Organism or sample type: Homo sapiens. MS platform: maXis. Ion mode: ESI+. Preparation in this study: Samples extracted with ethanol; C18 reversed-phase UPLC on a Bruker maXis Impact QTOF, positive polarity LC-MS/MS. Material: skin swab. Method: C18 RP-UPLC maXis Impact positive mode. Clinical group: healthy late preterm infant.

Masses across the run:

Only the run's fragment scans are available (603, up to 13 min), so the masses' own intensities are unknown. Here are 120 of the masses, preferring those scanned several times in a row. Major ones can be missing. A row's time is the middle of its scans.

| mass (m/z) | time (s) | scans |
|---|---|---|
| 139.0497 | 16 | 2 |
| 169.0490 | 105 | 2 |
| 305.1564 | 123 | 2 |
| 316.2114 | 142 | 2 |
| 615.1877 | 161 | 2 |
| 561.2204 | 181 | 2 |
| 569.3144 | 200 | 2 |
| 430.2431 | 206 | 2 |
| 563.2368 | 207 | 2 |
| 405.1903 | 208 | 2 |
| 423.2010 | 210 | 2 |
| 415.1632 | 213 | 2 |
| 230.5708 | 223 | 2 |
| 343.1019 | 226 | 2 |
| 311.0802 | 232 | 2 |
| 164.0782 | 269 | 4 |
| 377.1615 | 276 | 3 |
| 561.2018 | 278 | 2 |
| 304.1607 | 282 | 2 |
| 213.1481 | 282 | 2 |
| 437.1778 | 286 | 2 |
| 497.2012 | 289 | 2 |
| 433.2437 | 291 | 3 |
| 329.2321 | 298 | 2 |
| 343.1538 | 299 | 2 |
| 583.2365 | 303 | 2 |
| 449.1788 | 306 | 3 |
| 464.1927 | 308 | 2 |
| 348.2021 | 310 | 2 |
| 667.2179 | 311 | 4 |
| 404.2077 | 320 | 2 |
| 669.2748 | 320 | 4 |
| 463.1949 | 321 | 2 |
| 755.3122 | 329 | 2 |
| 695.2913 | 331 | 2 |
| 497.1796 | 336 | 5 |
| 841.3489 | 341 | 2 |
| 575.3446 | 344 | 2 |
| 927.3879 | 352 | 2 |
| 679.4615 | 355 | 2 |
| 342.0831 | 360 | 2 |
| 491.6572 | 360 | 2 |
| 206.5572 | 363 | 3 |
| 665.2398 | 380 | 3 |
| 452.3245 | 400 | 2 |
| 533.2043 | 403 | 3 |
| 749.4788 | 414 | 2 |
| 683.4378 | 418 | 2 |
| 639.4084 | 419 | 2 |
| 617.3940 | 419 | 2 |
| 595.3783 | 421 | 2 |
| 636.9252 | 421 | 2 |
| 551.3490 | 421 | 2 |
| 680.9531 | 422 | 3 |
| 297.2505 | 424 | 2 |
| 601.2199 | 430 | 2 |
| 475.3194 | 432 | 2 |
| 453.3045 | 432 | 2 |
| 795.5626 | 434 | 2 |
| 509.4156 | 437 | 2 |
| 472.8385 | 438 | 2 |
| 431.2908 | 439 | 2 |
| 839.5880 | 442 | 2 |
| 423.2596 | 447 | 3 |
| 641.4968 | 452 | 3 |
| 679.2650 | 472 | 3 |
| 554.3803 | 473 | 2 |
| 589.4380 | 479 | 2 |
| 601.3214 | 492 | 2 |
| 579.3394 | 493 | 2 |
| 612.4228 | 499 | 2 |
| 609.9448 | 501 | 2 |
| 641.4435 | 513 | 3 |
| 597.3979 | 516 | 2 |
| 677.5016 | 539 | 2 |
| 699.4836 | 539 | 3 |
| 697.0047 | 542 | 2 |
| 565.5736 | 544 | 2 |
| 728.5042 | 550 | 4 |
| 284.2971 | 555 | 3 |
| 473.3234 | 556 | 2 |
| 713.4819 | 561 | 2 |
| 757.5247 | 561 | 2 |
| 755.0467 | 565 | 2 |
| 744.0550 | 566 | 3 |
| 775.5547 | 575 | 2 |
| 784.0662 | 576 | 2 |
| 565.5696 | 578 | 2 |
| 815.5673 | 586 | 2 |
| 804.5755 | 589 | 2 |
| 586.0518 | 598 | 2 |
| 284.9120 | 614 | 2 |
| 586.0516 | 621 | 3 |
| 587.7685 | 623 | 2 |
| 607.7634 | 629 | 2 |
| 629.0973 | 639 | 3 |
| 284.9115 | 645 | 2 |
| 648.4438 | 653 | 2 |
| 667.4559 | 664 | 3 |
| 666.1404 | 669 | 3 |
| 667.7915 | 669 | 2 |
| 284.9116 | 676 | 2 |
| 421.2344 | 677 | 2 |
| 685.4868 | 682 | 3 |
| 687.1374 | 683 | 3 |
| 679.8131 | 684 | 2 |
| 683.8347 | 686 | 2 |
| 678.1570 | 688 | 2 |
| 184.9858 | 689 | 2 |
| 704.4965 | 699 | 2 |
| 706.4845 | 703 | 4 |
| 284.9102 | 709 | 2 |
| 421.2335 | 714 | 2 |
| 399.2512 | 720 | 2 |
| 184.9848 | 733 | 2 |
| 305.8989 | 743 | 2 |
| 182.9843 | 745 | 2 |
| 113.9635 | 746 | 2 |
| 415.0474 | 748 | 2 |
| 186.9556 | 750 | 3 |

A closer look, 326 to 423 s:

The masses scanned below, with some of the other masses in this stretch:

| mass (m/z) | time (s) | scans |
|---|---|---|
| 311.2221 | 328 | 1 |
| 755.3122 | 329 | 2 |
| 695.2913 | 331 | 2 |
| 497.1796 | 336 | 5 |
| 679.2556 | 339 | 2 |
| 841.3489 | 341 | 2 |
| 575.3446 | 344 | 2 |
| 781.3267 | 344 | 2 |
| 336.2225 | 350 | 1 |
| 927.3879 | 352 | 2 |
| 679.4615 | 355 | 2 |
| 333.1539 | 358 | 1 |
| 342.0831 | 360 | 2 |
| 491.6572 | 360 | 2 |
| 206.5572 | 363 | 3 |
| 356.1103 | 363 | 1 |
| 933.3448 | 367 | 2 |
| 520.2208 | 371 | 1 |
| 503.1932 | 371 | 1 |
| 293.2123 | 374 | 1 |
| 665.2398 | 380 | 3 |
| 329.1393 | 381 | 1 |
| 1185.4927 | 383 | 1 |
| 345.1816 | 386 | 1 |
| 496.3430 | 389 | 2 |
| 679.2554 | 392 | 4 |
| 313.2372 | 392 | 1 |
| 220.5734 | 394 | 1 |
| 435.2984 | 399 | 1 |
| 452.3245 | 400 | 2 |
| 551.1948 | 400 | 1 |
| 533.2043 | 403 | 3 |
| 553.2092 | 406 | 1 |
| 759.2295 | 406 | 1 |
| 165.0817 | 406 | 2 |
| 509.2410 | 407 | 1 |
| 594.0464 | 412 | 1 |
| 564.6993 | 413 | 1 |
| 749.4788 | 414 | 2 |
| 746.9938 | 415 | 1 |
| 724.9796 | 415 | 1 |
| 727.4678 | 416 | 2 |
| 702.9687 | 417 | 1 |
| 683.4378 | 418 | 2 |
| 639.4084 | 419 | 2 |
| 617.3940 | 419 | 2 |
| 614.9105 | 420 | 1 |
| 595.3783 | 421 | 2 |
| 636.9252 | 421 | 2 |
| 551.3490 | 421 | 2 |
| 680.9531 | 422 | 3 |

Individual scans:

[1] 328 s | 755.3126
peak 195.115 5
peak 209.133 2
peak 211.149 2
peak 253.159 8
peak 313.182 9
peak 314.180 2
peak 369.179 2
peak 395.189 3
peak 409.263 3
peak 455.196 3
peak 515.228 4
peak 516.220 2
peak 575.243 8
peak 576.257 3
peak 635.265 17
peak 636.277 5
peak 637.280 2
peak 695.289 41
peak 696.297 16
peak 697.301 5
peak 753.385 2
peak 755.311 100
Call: Mass differences fit C2H4O2 to 695.289, C6H12O6 to 575.243. Tentative composition C34H52NaO17+.

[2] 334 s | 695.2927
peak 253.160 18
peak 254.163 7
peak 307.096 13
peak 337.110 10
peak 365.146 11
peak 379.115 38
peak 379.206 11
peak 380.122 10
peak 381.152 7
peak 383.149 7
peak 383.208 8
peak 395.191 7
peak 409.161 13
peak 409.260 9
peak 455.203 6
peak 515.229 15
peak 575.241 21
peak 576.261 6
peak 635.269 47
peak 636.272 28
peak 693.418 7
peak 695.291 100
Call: Mass differences fit C2H4O2 to 635.269, C6H12O6 to 515.229. Likely formula C32H48O15 ([M+Na]+, ion C32H48NaO15+). A better scan would help confirm this.

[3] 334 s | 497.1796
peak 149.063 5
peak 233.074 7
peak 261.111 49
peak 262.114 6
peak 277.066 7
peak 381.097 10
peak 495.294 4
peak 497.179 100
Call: Likely formula C25H30O9 ([M+Na]+, ion C25H30NaO9+). Class: Benzene and substituted derivatives. A better scan would help confirm this.

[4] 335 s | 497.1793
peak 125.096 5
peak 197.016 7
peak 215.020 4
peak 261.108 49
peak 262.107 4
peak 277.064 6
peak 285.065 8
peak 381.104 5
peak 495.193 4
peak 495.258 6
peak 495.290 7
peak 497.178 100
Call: Likely formula C25H30O9 ([M+Na]+, ion C25H30NaO9+). A better scan would help confirm this.

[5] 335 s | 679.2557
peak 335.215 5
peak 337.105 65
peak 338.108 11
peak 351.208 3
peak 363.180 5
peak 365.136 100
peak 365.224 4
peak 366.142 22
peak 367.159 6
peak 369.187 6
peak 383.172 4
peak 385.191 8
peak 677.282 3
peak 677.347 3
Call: Formula candidates: C40H39O10+, score 0.21.

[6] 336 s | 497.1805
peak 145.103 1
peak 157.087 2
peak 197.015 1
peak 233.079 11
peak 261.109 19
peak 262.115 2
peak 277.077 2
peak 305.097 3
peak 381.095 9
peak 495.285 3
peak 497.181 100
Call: Likely formula C25H30O9 ([M+Na]+, ion C25H30NaO9+). A better scan would help confirm this.

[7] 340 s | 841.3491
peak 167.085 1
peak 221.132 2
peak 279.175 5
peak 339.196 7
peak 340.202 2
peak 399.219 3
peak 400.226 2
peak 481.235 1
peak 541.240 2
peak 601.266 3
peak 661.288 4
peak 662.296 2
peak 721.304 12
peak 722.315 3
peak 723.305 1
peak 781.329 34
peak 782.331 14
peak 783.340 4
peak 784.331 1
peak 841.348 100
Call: Mass differences fit C2H4O2 to 781.329, C6H12O6 to 661.288.

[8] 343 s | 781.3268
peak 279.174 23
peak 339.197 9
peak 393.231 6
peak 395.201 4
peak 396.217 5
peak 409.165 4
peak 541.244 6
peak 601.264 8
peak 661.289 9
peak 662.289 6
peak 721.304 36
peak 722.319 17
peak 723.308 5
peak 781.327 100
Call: Mass differences fit C2H4O2 to 721.304, C6H12O6 to 601.264. Likely formula C36H54O17 ([M+Na]+, ion C36H54NaO17+). A better scan would help confirm this.

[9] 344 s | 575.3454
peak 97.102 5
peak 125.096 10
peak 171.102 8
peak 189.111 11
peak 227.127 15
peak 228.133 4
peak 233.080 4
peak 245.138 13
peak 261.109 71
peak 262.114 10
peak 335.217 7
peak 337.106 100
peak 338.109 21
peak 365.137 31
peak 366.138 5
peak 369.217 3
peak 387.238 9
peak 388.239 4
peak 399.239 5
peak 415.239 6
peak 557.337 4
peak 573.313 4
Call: Tentative composition C29H51O11+. A better scan would help confirm this. Much of the strong signal is not assigned to this ion.

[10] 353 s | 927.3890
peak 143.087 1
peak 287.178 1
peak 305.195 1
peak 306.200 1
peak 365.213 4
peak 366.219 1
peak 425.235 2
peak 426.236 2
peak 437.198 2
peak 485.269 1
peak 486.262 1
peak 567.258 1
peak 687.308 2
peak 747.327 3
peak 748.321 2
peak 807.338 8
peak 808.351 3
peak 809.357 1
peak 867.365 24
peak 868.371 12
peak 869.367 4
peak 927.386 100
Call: Mass differences fit C2H4O2 to 867.365, C6H12O6 to 747.327.

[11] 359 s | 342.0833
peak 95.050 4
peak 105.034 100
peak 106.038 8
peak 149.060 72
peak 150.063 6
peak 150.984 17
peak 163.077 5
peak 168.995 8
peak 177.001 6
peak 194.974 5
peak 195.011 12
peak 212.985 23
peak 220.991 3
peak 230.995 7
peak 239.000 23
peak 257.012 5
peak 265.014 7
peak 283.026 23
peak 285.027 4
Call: Probably not a sample metabolite as such: calcium adduct ion, CaC17H19N2OCl+.

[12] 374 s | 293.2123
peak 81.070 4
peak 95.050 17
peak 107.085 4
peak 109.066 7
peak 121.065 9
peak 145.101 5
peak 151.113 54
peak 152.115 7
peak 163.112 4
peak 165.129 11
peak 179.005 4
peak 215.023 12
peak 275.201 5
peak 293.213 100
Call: The ion is C18H29O3+.

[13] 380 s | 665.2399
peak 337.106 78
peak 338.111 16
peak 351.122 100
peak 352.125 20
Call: Formula candidates: C32H41O15+, score 0.14; C39H37O10+, score 0.09.

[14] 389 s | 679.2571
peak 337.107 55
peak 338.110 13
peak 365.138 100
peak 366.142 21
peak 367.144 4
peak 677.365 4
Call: Tentative composition C38H40NaO10+. Another ion of the same compound would help confirm this.

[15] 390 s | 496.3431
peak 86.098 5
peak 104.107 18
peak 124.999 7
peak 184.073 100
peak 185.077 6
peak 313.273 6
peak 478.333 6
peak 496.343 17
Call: Level 3: LPC 16:0 | C24H50NO7P | [M+H]+. The spectrum gives chain length, not branching or attachment site.

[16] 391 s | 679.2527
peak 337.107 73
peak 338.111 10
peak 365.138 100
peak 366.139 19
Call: Tentative composition C38H40NaO10+. Another ion of the same compound would help confirm this.

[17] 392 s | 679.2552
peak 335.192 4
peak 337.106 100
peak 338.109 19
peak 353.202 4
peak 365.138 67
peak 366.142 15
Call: Tentative composition C38H40NaO10+. Another ion of the same compound would help confirm this.

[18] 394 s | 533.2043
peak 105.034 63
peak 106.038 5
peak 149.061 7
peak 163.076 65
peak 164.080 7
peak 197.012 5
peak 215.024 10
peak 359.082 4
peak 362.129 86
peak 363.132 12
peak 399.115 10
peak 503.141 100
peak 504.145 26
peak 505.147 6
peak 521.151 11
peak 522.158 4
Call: Tentative composition C26H26FN8O4+. This spectrum alone may not be enough to confirm it.
Ranked candidates for C26H25FN8O4 [M+H]+: 43% C#CCN(Cc1cc2c(=O)[nH]c(C)nc2cc1C)c1ccc(C(=O)NC(CCc2nn[nH]n2)C(=O)O)c(F)c1 | 57% not listed

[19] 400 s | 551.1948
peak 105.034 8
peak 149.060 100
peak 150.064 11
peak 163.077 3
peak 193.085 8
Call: The ion is C30H31O10+. Class: Benzene and substituted derivatives.

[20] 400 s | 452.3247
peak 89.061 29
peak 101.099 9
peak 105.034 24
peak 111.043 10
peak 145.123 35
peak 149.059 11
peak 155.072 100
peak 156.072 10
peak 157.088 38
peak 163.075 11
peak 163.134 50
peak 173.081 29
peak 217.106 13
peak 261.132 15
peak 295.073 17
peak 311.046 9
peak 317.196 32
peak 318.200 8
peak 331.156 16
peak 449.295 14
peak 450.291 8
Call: [M+NH4]+ of C22H42O8; best candidate, uncertain: Bis[2-(2-butoxyethoxy)ethyl] hexandioate, CCCCOCCOCCOC(=O)CCCCC(=O)OCCOCCOCCCC.
Ranked candidates for C22H42O8 [M+NH4]+: 66% Bis[2-(2-butoxyethoxy)ethyl] hexandioate, CCCCOCCOCCOC(=O)CCCCC(=O)OCCOCCOCCCC | 5% bis[2-[2-(2-methylpropoxy)ethoxy]ethyl] hexanedioate, CC(C)COCCOCCOC(=O)CCCCC(=O)OCCOCCOCC(C)C | 29% not listed

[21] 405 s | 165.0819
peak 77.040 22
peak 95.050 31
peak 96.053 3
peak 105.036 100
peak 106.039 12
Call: Tentative composition C10H11O2+. The selected precursor is its M+2 isotope peak.

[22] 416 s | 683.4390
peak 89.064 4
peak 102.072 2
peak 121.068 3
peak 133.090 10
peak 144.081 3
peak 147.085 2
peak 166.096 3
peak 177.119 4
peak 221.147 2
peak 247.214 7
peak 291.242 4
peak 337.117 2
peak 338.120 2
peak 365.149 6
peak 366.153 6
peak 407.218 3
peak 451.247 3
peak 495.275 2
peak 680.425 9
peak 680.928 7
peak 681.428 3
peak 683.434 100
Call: Tentative composition C35H64NaO11+. A better scan would help confirm this.

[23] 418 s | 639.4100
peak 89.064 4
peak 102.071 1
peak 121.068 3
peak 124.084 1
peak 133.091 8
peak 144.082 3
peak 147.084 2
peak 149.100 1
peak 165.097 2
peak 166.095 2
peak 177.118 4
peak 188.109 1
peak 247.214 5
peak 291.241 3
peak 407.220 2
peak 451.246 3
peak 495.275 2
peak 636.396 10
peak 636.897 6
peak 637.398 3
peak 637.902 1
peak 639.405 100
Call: Tentative composition C33H60NaO10+. A better scan would help confirm this.

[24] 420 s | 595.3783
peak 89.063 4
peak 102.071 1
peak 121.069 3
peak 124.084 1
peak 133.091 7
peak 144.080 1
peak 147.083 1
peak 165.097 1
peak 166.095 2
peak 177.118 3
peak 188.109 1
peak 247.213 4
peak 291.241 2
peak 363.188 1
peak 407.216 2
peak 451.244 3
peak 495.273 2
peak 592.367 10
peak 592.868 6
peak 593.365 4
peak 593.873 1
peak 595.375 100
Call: Tentative composition C31H56NaO9+. A better scan would help confirm this.

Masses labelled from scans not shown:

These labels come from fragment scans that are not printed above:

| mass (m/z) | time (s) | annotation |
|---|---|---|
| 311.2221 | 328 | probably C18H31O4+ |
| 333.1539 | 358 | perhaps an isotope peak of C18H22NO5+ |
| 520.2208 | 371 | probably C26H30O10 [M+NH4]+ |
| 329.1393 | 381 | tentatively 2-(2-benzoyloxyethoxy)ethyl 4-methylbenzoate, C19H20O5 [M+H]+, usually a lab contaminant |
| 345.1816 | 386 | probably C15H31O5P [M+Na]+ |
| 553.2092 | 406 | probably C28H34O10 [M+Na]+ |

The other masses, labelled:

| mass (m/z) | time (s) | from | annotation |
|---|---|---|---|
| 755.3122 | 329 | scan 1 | tentatively C34H52NaO17+ |
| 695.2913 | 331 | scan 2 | probably C32H48O15 [M+Na]+ |
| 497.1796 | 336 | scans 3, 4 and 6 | probably C25H30O9 [M+Na]+ |
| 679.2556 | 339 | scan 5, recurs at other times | not assigned (perhaps background, or a peak's tail) |
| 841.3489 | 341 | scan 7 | not assigned |
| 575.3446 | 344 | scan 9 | tentatively C29H51O11+ (the spectrum may be mixed) |
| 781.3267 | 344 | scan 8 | probably C36H54O17 [M+Na]+ |
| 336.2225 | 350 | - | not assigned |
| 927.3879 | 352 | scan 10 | not assigned |
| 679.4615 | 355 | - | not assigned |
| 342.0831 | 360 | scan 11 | probably a calcium adduct ion |
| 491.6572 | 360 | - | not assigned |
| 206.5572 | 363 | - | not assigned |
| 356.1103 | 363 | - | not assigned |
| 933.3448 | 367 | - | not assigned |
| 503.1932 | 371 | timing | probably [M+H]+ of the molecule that gives 520.2208 (C26H30O10) |
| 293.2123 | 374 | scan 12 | C18H29O3+ |
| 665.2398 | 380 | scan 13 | not assigned |
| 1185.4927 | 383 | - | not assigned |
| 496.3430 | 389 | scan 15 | LPC 16:0, C24H50NO7P [M+H]+ |
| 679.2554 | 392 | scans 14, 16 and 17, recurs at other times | tentatively C38H40NaO10+ (perhaps background, or a peak's tail) |
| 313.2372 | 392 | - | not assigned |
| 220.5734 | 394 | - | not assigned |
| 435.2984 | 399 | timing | probably [M+H]+ of the molecule that gives 452.3245 (tentatively Bis[2-(2-butoxyethoxy)ethyl] hexandioate), usually a lab contaminant |
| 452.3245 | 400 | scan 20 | tentatively Bis[2-(2-butoxyethoxy)ethyl] hexandioate, C22H42O8 [M+NH4]+, usually a lab contaminant |
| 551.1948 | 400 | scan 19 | C30H31O10+ |
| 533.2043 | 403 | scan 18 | tentatively C26H26FN8O4+ |
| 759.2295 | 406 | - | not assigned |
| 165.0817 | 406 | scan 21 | perhaps an isotope peak of C10H11O2+ |
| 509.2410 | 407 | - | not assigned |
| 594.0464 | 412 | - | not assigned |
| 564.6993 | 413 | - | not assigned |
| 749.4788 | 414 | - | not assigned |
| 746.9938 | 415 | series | probably an ethoxylated polymer, one of a series 44.026 Da apart in neutral mass |
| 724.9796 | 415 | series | probably an ethoxylated polymer, one of a series 44.026 Da apart in neutral mass |
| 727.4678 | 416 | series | probably an ethoxylated polymer, one of a series 44.026 Da apart in neutral mass |
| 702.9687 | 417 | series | probably an ethoxylated polymer, one of a series 44.026 Da apart in neutral mass |
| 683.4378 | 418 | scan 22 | tentatively C35H64NaO11+, in a PEG-type series, so probably a contaminant |
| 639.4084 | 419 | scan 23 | tentatively C33H60NaO10+, in a PEG-type series, so probably a contaminant |
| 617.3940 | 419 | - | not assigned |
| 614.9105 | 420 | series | probably an ethoxylated polymer, one of a series 44.026 Da apart in neutral mass |
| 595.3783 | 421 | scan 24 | tentatively C31H56NaO9+, in a PEG-type series, so probably a contaminant |
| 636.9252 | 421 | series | probably an ethoxylated polymer, one of a series 44.026 Da apart in neutral mass |
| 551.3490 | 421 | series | probably an ethoxylated polymer, one of a series 44.026 Da apart in neutral mass |
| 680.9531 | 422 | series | probably an ethoxylated polymer, one of a series 44.026 Da apart in neutral mass |

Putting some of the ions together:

- At 371 s, 2 masses probably come from one molecule, C26H30O10: 520.2208 [M+NH4]+ and 503.1932 [M+H]+.
- At 400 s, 2 masses probably come from one molecule, tentatively Bis[2-(2-butoxyethoxy)ethyl] hexandioate (C22H42O8), usually a lab contaminant: 452.3245 [M+NH4]+ and 435.2984 [M+H]+.